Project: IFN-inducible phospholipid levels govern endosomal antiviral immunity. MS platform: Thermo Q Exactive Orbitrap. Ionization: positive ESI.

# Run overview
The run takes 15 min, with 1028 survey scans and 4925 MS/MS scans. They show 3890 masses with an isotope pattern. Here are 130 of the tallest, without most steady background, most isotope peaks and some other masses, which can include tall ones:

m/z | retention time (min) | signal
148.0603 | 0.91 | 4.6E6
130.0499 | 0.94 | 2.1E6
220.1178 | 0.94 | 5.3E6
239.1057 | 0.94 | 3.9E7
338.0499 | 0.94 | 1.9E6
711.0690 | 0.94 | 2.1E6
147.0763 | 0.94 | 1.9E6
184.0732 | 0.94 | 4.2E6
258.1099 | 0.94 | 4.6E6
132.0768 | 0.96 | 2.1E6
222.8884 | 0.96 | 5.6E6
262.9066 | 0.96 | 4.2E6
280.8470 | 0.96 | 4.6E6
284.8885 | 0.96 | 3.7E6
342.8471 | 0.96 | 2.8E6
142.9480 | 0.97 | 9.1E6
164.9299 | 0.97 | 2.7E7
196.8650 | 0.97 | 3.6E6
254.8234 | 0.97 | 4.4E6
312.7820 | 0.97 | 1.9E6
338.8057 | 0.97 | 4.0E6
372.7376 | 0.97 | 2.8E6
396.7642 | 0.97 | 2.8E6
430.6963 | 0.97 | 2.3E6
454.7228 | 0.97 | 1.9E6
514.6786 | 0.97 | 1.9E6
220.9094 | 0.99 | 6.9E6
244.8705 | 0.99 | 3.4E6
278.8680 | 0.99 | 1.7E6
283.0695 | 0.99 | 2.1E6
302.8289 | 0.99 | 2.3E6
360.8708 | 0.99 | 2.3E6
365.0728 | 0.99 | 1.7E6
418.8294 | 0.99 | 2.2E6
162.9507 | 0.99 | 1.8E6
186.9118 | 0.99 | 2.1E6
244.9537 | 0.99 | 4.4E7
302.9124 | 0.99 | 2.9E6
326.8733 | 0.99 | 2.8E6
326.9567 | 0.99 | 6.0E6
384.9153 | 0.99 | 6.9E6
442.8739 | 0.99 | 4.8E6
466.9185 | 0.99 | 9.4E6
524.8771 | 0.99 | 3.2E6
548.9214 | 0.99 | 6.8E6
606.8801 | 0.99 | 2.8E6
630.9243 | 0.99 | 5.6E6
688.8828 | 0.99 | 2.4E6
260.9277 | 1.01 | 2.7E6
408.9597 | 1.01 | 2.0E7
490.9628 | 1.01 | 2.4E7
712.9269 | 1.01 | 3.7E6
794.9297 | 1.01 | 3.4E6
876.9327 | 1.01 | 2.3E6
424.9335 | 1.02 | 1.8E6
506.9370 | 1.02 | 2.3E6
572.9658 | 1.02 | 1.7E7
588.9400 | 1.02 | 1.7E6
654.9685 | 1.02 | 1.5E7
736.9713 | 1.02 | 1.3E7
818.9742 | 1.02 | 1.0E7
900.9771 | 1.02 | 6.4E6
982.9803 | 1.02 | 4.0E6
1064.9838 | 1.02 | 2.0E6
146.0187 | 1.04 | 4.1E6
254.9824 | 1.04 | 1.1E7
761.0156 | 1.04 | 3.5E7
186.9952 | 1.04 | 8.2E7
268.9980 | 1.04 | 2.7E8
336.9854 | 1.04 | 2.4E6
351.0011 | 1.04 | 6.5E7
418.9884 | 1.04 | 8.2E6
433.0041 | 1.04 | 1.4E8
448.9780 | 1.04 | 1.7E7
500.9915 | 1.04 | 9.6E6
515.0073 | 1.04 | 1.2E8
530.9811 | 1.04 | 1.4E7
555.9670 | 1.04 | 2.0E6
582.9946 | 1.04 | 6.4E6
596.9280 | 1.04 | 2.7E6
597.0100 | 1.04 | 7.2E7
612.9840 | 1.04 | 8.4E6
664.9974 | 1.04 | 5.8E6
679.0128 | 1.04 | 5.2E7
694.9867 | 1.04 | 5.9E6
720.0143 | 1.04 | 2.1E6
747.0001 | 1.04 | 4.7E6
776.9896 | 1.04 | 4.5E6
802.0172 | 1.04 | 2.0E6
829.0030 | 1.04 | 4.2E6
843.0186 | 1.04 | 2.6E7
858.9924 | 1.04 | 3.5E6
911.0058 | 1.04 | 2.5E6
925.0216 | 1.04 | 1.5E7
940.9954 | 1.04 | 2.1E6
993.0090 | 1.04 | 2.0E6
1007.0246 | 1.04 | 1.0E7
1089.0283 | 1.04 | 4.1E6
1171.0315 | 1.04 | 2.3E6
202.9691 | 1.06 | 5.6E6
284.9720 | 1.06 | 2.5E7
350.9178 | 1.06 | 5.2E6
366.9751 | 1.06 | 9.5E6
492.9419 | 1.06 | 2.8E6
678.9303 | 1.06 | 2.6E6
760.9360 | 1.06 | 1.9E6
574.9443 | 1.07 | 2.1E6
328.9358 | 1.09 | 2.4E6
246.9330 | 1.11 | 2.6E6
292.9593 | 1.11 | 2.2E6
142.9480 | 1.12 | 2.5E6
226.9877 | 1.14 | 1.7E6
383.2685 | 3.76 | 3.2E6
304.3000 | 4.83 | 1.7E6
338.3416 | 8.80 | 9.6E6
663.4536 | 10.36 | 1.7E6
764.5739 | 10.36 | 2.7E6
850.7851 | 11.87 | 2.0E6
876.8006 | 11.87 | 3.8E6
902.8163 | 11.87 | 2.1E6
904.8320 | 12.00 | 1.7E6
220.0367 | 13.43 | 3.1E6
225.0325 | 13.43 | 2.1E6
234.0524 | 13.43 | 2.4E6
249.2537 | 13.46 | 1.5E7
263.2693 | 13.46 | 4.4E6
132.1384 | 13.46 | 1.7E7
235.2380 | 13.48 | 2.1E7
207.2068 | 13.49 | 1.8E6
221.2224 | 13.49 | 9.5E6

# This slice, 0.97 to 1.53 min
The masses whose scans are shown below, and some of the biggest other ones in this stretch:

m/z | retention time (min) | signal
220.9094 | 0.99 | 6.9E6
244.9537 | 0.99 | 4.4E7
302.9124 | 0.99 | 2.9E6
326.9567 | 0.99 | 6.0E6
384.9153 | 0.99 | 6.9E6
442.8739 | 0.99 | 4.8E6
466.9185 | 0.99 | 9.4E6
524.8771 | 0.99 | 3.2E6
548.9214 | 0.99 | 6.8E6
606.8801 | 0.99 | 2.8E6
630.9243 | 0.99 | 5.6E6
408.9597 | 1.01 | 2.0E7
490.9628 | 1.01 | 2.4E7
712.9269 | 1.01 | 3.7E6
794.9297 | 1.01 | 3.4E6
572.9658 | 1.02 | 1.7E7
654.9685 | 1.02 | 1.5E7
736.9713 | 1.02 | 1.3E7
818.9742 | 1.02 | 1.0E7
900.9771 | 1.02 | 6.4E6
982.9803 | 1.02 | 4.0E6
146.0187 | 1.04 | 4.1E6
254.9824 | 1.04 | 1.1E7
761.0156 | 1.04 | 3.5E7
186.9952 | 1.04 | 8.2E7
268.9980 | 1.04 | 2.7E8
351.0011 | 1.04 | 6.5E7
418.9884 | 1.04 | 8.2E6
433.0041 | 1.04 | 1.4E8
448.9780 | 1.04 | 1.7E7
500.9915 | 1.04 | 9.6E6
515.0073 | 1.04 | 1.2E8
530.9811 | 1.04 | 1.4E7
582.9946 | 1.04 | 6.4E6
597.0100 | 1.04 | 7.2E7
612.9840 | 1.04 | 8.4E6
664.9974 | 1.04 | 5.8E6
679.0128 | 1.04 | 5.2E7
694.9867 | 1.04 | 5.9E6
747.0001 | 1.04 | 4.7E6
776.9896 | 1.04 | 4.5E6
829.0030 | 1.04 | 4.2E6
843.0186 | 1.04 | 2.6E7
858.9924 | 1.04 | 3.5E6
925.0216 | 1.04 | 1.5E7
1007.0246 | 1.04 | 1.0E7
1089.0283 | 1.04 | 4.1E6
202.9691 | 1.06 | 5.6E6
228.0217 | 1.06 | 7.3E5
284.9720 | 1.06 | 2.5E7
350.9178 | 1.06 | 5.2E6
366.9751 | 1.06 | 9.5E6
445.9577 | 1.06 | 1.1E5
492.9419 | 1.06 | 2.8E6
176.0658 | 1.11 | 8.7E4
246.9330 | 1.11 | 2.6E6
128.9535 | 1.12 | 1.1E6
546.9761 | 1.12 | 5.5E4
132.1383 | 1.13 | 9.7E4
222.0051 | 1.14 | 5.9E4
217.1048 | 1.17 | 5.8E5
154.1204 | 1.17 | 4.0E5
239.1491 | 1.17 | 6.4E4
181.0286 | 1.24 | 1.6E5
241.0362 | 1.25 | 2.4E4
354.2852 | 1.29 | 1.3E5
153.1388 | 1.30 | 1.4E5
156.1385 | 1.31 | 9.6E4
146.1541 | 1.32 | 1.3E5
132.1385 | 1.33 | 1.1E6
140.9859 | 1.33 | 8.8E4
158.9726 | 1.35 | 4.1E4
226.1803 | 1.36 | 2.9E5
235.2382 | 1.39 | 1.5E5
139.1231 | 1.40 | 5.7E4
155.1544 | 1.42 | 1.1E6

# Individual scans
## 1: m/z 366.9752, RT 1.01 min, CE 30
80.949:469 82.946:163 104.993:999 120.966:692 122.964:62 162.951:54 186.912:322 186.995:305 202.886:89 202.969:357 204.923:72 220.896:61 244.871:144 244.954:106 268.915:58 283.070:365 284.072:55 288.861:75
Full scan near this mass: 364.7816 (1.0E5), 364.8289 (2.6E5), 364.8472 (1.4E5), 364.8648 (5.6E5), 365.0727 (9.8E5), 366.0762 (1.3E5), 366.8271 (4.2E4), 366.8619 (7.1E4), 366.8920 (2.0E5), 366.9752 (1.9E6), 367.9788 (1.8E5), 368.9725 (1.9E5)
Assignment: Reads as inorganic or metal-containing ion.

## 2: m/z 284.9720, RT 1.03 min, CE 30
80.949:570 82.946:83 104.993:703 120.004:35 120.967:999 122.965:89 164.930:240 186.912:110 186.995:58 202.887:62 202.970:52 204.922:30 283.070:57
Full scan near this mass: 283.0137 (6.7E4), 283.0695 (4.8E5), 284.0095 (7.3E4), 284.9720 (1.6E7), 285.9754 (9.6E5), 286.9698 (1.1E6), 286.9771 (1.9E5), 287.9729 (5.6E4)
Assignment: Reads as inorganic or metal-containing ion.

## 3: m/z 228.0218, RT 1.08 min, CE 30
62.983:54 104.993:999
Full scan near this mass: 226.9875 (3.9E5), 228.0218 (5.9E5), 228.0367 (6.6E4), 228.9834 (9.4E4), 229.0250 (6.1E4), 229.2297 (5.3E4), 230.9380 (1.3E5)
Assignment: Likely salt cluster ion: C6H9NO4Na3+.

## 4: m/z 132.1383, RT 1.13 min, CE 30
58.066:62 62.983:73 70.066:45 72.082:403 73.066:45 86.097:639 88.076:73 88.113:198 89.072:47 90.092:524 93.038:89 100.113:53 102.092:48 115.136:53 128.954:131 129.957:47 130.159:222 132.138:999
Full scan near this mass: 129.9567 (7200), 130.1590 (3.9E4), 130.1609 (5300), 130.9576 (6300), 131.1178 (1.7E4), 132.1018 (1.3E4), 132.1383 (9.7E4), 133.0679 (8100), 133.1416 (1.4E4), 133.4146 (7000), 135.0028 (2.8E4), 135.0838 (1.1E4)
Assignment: Composition C7H18NO+; not identified further. Class: Organonitrogen compounds.
Fragment ions: 58.066: C3H8N+ (C4H10O lost); 70.066: C4H8N+; 72.082: C4H10N+ (C3H8O lost); 73.066: C4H9O+ (C3H9N lost); 86.097: C5H12N+ (C2H6O lost); 88.076: C4H10NO+ (C3H8 lost); 88.113: C5H14N+ (C2H4O lost); 90.092: C4H12NO+ (C3H6 lost); 100.113: C6H14N+ (CH4O lost); 102.092: C5H12NO+ (C2H6 lost); 132.138: C7H18NO+ precursor
Possible structures for C7H18NO [M]+ (probability): hydroxy-methyl-dipropylazanium, CCC[N+](C)(O)CCC 0.16; 2-hydroxyethyl-dimethyl-propylazanium, CCC[N+](C)(C)CCO 0.09; other 0.75

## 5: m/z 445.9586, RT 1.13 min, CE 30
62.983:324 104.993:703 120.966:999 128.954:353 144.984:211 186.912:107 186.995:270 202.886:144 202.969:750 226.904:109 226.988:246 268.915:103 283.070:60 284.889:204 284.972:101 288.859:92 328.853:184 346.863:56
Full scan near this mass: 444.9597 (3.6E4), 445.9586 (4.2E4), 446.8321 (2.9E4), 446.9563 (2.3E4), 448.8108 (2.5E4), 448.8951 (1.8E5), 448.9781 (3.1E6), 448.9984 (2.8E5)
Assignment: Reads as inorganic or metal-containing ion.

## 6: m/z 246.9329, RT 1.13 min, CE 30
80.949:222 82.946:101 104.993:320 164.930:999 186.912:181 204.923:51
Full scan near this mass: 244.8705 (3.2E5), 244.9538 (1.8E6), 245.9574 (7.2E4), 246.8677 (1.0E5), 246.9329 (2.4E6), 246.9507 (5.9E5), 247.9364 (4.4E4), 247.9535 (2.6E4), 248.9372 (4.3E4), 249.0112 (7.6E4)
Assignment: Reads as inorganic or metal-containing ion.

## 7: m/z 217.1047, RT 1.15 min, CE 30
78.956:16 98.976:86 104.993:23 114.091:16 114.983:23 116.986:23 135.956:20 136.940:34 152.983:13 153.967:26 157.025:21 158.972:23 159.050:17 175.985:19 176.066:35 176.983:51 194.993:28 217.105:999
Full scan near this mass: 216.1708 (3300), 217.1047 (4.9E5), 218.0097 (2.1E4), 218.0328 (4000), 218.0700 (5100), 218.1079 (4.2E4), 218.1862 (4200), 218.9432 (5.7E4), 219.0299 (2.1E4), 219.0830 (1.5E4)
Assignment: Low-mass fragments fit 114.091 C6H12NO+. No confident formula. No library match.

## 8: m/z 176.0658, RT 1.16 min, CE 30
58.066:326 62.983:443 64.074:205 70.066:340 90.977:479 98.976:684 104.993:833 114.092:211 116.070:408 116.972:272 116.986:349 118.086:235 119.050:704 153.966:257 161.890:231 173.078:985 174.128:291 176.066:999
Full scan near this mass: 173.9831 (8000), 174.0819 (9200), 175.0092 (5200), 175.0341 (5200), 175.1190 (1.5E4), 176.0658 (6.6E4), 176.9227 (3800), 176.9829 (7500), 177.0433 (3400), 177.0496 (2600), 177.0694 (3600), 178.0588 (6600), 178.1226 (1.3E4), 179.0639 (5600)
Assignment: No confident formula. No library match.

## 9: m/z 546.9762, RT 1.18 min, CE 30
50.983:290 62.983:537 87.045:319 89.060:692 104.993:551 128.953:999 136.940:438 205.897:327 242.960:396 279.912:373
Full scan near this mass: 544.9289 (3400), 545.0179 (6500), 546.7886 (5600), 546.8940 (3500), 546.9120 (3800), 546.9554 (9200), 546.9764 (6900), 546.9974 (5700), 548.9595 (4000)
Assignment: Reads as inorganic or metal-containing ion. The spectrum may be mixed.

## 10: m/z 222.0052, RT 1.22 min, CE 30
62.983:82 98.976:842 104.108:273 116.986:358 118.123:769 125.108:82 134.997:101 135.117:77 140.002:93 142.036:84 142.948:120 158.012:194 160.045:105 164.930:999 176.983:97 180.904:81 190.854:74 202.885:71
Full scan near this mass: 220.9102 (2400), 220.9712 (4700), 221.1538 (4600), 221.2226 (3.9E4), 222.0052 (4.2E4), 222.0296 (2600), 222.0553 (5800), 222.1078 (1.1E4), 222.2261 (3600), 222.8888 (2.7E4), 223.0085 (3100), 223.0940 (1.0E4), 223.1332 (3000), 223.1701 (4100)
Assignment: No confident formula. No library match. The spectrum may be mixed.

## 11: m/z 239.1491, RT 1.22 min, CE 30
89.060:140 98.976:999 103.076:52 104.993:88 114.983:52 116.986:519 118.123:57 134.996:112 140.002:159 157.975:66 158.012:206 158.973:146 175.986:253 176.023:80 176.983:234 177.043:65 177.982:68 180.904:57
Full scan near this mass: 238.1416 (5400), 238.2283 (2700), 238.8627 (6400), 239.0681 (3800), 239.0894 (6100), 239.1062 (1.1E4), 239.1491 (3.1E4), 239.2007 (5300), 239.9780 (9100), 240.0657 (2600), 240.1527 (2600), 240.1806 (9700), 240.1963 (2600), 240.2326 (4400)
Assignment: Best ion formula, uncertain: C10H23O6+. This spectrum alone may not be enough to confirm it. Much of the strong signal is not assigned to this ion. The spectrum may be mixed.

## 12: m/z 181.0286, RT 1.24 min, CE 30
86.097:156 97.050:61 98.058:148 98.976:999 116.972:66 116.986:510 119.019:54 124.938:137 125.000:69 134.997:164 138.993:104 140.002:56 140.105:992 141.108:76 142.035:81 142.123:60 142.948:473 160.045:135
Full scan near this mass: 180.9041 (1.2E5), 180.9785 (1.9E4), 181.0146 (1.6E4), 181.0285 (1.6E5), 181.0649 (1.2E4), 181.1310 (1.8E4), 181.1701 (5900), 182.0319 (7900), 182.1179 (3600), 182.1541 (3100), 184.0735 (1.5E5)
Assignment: No confident formula. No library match. The spectrum may be mixed.

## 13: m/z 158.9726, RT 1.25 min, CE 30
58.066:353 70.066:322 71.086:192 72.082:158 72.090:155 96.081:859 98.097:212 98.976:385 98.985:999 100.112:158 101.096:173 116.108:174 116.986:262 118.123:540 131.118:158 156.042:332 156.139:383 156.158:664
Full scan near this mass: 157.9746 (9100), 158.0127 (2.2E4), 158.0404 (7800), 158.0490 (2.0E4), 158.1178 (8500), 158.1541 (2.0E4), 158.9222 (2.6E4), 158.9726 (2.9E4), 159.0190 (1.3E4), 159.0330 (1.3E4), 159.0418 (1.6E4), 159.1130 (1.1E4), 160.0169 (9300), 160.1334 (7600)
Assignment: No confident formula. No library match. The spectrum may be mixed.

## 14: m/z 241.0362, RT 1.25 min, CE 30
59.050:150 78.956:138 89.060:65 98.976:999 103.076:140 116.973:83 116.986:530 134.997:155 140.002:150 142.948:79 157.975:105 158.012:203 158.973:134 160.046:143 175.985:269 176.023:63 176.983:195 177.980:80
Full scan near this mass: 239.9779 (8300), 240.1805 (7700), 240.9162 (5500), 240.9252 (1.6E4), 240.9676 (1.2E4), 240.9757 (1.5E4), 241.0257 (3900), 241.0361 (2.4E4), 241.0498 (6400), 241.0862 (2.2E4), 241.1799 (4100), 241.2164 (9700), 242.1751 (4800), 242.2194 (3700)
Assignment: Reads as inorganic or metal-containing ion. The spectrum may be mixed.

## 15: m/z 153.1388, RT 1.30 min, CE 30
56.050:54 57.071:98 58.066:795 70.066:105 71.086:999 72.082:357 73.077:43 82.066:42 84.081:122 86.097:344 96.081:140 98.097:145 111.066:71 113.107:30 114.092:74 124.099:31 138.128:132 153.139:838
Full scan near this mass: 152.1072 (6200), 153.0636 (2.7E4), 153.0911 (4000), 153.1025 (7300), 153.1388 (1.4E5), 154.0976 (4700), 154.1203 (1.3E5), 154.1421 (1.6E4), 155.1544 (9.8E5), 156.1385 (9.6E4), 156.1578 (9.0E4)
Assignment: Composition C9H17N2+; not identified further.
Fragment ions: 56.050: C3H6N+ (C6H11N lost); 57.071: C4H9+ (C5H8N2 lost); 58.066: C3H8N+ (C6H9N lost); 70.066: C4H8N+ (C5H9N lost); 71.086: C5H11+ (C4H6N2 lost); 72.082: C4H10N+ (C5H7N lost); 73.077: C3H9N2+ (C6H8 lost); 82.066: C5H8N+ (C4H9N lost); 84.081: C5H10N+ (C4H7N lost); 86.097: C5H12N+ (C4H5N lost); 96.081: C6H10N+ (C3H7N lost); 98.097: C6H12N+ (C3H5N lost); 153.139: C9H17N2+ precursor

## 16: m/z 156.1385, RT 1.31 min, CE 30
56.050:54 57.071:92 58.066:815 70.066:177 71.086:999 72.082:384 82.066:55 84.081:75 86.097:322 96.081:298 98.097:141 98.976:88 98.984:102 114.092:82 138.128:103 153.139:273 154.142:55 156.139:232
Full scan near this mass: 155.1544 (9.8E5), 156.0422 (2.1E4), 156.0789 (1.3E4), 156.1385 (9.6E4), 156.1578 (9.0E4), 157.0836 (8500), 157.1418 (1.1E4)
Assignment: Ion C9H18NO+, likely [M+H]+ of C9H17NO; structure open.
Fragment ions: 56.050: C3H6N+; 57.071: C4H9+ (C5H9NO lost); 58.066: C3H8N+ (C6H10O lost); 70.066: C4H8N+ (C5H10O lost); 71.086: C5H11+ (C4H7NO lost); 72.082: C4H10N+ (C5H8O lost); 82.066: C5H8N+ (C4H10O lost); 84.081: C5H10N+ (C4H8O lost); 86.097: C5H12N+ (C4H6O lost); 96.081: C6H10N+ (C3H8O lost); 98.097: C6H12N+ (C3H6O lost); 114.092: C6H12NO+ (C3H6 lost); 138.128: C9H16N+ (H2O lost); 156.139: C9H18NO+ precursor

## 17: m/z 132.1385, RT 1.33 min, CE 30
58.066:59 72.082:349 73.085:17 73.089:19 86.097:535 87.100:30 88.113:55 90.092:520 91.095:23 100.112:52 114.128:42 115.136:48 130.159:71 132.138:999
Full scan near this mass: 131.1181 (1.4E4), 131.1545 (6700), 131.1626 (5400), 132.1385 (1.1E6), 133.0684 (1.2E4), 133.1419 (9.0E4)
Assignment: Composition C7H18NO+; not identified further. Class: Organonitrogen compounds.
Fragment ions: 58.066: C3H8N+ (C4H10O lost); 72.082: C4H10N+ (C3H8O lost); 86.097: C5H12N+ (C2H6O lost); 88.113: C5H14N+ (C2H4O lost); 90.092: C4H12NO+ (C3H6 lost); 100.112: C6H14N+ (CH4O lost); 114.128: C7H16N+ (H2O lost); 132.138: C7H18NO+ precursor

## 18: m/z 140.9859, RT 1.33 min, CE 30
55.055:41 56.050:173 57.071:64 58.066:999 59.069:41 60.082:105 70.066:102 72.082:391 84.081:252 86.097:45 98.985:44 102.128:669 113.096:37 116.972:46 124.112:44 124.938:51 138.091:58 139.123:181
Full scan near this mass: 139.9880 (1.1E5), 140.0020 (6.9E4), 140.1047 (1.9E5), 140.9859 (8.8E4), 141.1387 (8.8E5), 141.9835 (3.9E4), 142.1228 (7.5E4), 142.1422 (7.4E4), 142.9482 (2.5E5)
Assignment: No confident formula. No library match. The spectrum may be mixed.

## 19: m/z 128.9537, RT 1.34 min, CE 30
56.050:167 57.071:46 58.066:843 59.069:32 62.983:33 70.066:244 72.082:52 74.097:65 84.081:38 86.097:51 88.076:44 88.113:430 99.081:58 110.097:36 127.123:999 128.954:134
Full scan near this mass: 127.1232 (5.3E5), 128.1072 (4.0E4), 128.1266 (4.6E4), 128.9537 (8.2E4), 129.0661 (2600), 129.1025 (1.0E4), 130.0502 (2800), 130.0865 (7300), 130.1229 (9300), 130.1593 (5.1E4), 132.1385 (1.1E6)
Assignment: No confident formula. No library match.

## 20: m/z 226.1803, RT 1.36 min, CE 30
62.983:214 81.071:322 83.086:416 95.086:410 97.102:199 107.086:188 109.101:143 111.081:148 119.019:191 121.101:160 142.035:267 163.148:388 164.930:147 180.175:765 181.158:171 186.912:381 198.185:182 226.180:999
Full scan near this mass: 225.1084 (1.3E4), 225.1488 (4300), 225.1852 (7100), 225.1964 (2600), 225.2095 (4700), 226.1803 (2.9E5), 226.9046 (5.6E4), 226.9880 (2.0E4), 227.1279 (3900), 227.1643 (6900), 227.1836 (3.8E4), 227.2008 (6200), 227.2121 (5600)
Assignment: Composition C13H24NO2+; not identified further.
Fragment ions: 81.071: C6H9+; 83.086: C6H11+; 95.086: C7H11+; 97.102: C7H13+; 107.086: C8H11+; 109.101: C8H13+; 111.081: C7H11O+; 121.101: C9H13+; 163.148: C12H19+ (CH5NO2 lost); 180.175: C12H22N+ (CH2O2 lost); 198.185: C12H24NO+ (CO lost); 226.180: C13H24NO2+ precursor

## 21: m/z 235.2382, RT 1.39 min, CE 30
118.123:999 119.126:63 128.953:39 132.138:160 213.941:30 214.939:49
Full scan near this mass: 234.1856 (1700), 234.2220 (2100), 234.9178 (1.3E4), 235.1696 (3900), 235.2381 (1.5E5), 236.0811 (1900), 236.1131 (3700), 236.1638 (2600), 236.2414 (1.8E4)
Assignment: Best ion formula, uncertain: C12H31N2O2+. This spectrum alone may not be enough to confirm it.
Fragment ions: 118.123: C6H16NO+; 132.138: C7H18NO+

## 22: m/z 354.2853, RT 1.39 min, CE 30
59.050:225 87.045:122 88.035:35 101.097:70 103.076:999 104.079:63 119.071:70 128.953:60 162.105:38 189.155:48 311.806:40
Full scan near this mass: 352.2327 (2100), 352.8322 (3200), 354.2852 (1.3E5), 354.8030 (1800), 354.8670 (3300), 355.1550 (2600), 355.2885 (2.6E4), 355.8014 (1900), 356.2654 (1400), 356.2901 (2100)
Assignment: Ion C17H40NO6+, likely [M+NH4]+ of C17H36O6; structure open. Class: Organooxygen compounds.
Fragment ions: 59.050: C3H7O+; 87.045: C4H7O2+; 101.097: C6H13O+; 103.076: C5H11O2+; 119.071: C5H11O3+
Possible structures for C17H36O6 [M+NH4]+ (probability): CCCCOCCOCCOCOCCOCCOCCCC 0.40; other 0.60

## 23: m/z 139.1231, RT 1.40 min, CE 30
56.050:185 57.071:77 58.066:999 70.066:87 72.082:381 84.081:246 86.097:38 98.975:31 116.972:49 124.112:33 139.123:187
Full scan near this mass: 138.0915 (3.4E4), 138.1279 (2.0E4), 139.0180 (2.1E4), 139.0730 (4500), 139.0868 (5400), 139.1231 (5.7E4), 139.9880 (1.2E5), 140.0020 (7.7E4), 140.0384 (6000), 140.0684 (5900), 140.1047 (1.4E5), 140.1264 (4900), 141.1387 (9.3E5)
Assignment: Composition C8H15N2+; not identified further.
Fragment ions: 56.050: C3H6N+ (C5H9N lost); 57.071: C4H9+ (C4H6N2 lost); 58.066: C3H8N+ (C5H7N lost); 70.066: C4H8N+ (C4H7N lost); 72.082: C4H10N+ (C4H5N lost); 84.081: C5H10N+ (C3H5N lost); 139.123: C8H15N2+ precursor

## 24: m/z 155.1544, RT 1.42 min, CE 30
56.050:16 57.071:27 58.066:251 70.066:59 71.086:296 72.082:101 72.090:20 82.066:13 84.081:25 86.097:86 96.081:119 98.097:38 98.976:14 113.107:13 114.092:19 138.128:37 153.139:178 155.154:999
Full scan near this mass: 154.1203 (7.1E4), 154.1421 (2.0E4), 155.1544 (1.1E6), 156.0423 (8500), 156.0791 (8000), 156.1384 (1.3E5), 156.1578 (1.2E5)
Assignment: Composition C9H19N2+; not identified further.
Fragment ions: 56.050: C3H6N+ (C6H13N lost); 57.071: C4H9+ (C5H10N2 lost); 58.066: C3H8N+ (C6H11N lost); 70.066: C4H8N+ (C5H11N lost); 71.086: C5H11+ (C4H8N2 lost); 72.082: C4H10N+ (C5H9N lost); 82.066: C5H8N+ (C4H11N lost); 84.081: C5H10N+ (C4H9N lost); 86.097: C5H12N+ (C4H7N lost); 96.081: C6H10N+ (C3H9N lost); 98.097: C6H12N+ (C3H7N lost); 113.107: C6H13N2+ (C3H6 lost); 138.128: C9H16N+ (NH3 lost); 155.154: C9H19N2+ precursor

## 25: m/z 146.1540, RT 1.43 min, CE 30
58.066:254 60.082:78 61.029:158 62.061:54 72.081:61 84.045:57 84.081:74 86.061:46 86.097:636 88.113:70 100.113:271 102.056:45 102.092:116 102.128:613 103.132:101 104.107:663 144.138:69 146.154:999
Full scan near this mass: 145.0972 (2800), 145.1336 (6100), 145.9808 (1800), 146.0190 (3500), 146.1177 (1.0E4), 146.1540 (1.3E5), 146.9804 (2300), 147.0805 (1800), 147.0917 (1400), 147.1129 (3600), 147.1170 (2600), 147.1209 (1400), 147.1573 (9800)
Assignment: Composition C8H20NO+; not identified further. Class: Organonitrogen compounds.
Fragment ions: 58.066: C3H8N+ (C5H12O lost); 60.082: C3H10N+ (C5H10O lost); 62.061: C2H8NO+ (C6H12 lost); 72.081: C4H10N+ (C4H10O lost); 84.081: C5H10N+; 86.097: C5H12N+ (C3H8O lost); 88.113: C5H14N+ (C3H6O lost); 100.113: C6H14N+ (C2H6O lost); 102.092: C5H12NO+ (C3H8 lost); 102.128: C6H16N+ (C2H4O lost); 104.107: C5H14NO+ (C3H6 lost); 146.154: C8H20NO+ precursor

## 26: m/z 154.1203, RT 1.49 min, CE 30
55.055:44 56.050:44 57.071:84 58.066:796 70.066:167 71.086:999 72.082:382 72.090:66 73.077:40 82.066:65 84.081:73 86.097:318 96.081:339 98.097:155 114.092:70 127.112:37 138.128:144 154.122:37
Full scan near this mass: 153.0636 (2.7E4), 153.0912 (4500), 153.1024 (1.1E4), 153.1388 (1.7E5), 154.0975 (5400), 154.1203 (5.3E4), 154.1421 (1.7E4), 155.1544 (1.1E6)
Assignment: Ion C7H17NNaO+, likely [M+Na]+ of C7H17NO; structure open. Class: Organonitrogen compounds. This ion alone may not settle the call.
Fragment ions: 55.055: C4H7+; 56.050: C3H6N+; 57.071: C4H9+ (C3H8NNaO lost); 58.066: C3H8N+ (C4H9NaO lost); 70.066: C4H8N+; 71.086: C5H11+ (C2H6NNaO lost); 72.082: C4H10N+ (C3H7NaO lost); 84.081: C5H10N+; 86.097: C5H12N+ (C2H5NaO lost); 98.097: C6H12N+; 154.122: C7H17NNaO+ precursor

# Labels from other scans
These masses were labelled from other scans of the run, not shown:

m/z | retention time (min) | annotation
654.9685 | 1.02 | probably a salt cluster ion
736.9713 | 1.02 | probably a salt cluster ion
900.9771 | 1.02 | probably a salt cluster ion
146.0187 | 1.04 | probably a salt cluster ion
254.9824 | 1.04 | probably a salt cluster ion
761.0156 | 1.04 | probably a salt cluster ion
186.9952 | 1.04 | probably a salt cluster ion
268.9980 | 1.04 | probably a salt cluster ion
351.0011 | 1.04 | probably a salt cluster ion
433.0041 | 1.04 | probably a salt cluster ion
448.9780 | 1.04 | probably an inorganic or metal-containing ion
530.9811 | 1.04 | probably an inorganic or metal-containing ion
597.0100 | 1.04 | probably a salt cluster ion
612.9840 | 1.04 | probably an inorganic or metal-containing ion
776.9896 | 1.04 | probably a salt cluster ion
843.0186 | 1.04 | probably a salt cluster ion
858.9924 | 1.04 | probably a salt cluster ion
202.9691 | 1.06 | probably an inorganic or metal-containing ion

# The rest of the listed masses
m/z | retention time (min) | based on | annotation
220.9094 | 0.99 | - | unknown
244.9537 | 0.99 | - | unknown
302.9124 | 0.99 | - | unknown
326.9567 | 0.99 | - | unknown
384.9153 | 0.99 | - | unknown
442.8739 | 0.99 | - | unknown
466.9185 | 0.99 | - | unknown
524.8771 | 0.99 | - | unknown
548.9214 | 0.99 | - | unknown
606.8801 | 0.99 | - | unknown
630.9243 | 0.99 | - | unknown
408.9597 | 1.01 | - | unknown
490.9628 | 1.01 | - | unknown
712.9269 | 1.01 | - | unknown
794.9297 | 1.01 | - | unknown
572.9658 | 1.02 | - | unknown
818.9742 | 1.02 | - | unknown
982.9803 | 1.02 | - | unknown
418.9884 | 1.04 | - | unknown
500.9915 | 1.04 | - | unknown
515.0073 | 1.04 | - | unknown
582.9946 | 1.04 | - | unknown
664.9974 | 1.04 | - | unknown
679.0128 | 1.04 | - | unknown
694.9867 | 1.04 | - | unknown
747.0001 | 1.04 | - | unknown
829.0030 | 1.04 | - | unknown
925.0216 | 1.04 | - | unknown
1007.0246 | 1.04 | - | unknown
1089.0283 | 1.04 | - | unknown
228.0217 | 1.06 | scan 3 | probably a salt cluster ion
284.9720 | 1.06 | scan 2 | probably an inorganic or metal-containing ion
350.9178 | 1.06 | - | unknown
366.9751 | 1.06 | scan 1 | probably an inorganic or metal-containing ion
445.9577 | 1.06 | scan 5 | probably an inorganic or metal-containing ion
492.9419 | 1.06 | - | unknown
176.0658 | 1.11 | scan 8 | unknown
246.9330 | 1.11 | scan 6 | probably an inorganic or metal-containing ion
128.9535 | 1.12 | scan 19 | unknown
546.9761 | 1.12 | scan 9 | probably an inorganic or metal-containing ion
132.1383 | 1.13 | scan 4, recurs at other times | C7H18NO+ (perhaps background, or a peak's tail)
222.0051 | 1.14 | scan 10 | unknown
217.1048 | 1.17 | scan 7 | unknown
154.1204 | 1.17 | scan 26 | probably C7H17NO [M+Na]+
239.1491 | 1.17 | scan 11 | tentatively C10H23O6+ (the spectrum may be mixed)
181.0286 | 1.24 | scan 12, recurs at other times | unknown (perhaps background, or a peak's tail)
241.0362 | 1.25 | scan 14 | probably an inorganic or metal-containing ion
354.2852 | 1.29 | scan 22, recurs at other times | probably C17H36O6 [M+NH4]+ (perhaps background, or a peak's tail)
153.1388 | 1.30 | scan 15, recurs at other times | C9H17N2+ (perhaps background, or a peak's tail)
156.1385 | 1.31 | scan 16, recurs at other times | probably C9H17NO [M+H]+ (perhaps background, or a peak's tail)
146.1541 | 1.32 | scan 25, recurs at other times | C8H20NO+ (perhaps background, or a peak's tail)
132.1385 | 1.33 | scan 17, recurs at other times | C7H18NO+ (perhaps background, or a peak's tail)
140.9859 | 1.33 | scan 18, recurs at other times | unknown (perhaps background, or a peak's tail)
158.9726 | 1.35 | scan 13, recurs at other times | unknown (perhaps background, or a peak's tail)
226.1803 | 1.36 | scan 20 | C13H24NO2+
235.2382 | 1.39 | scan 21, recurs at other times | tentatively C12H31N2O2+ (perhaps background, or a peak's tail)
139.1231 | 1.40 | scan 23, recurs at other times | C8H15N2+ (perhaps background, or a peak's tail)
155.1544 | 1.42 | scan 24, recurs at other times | C9H19N2+ (perhaps background, or a peak's tail)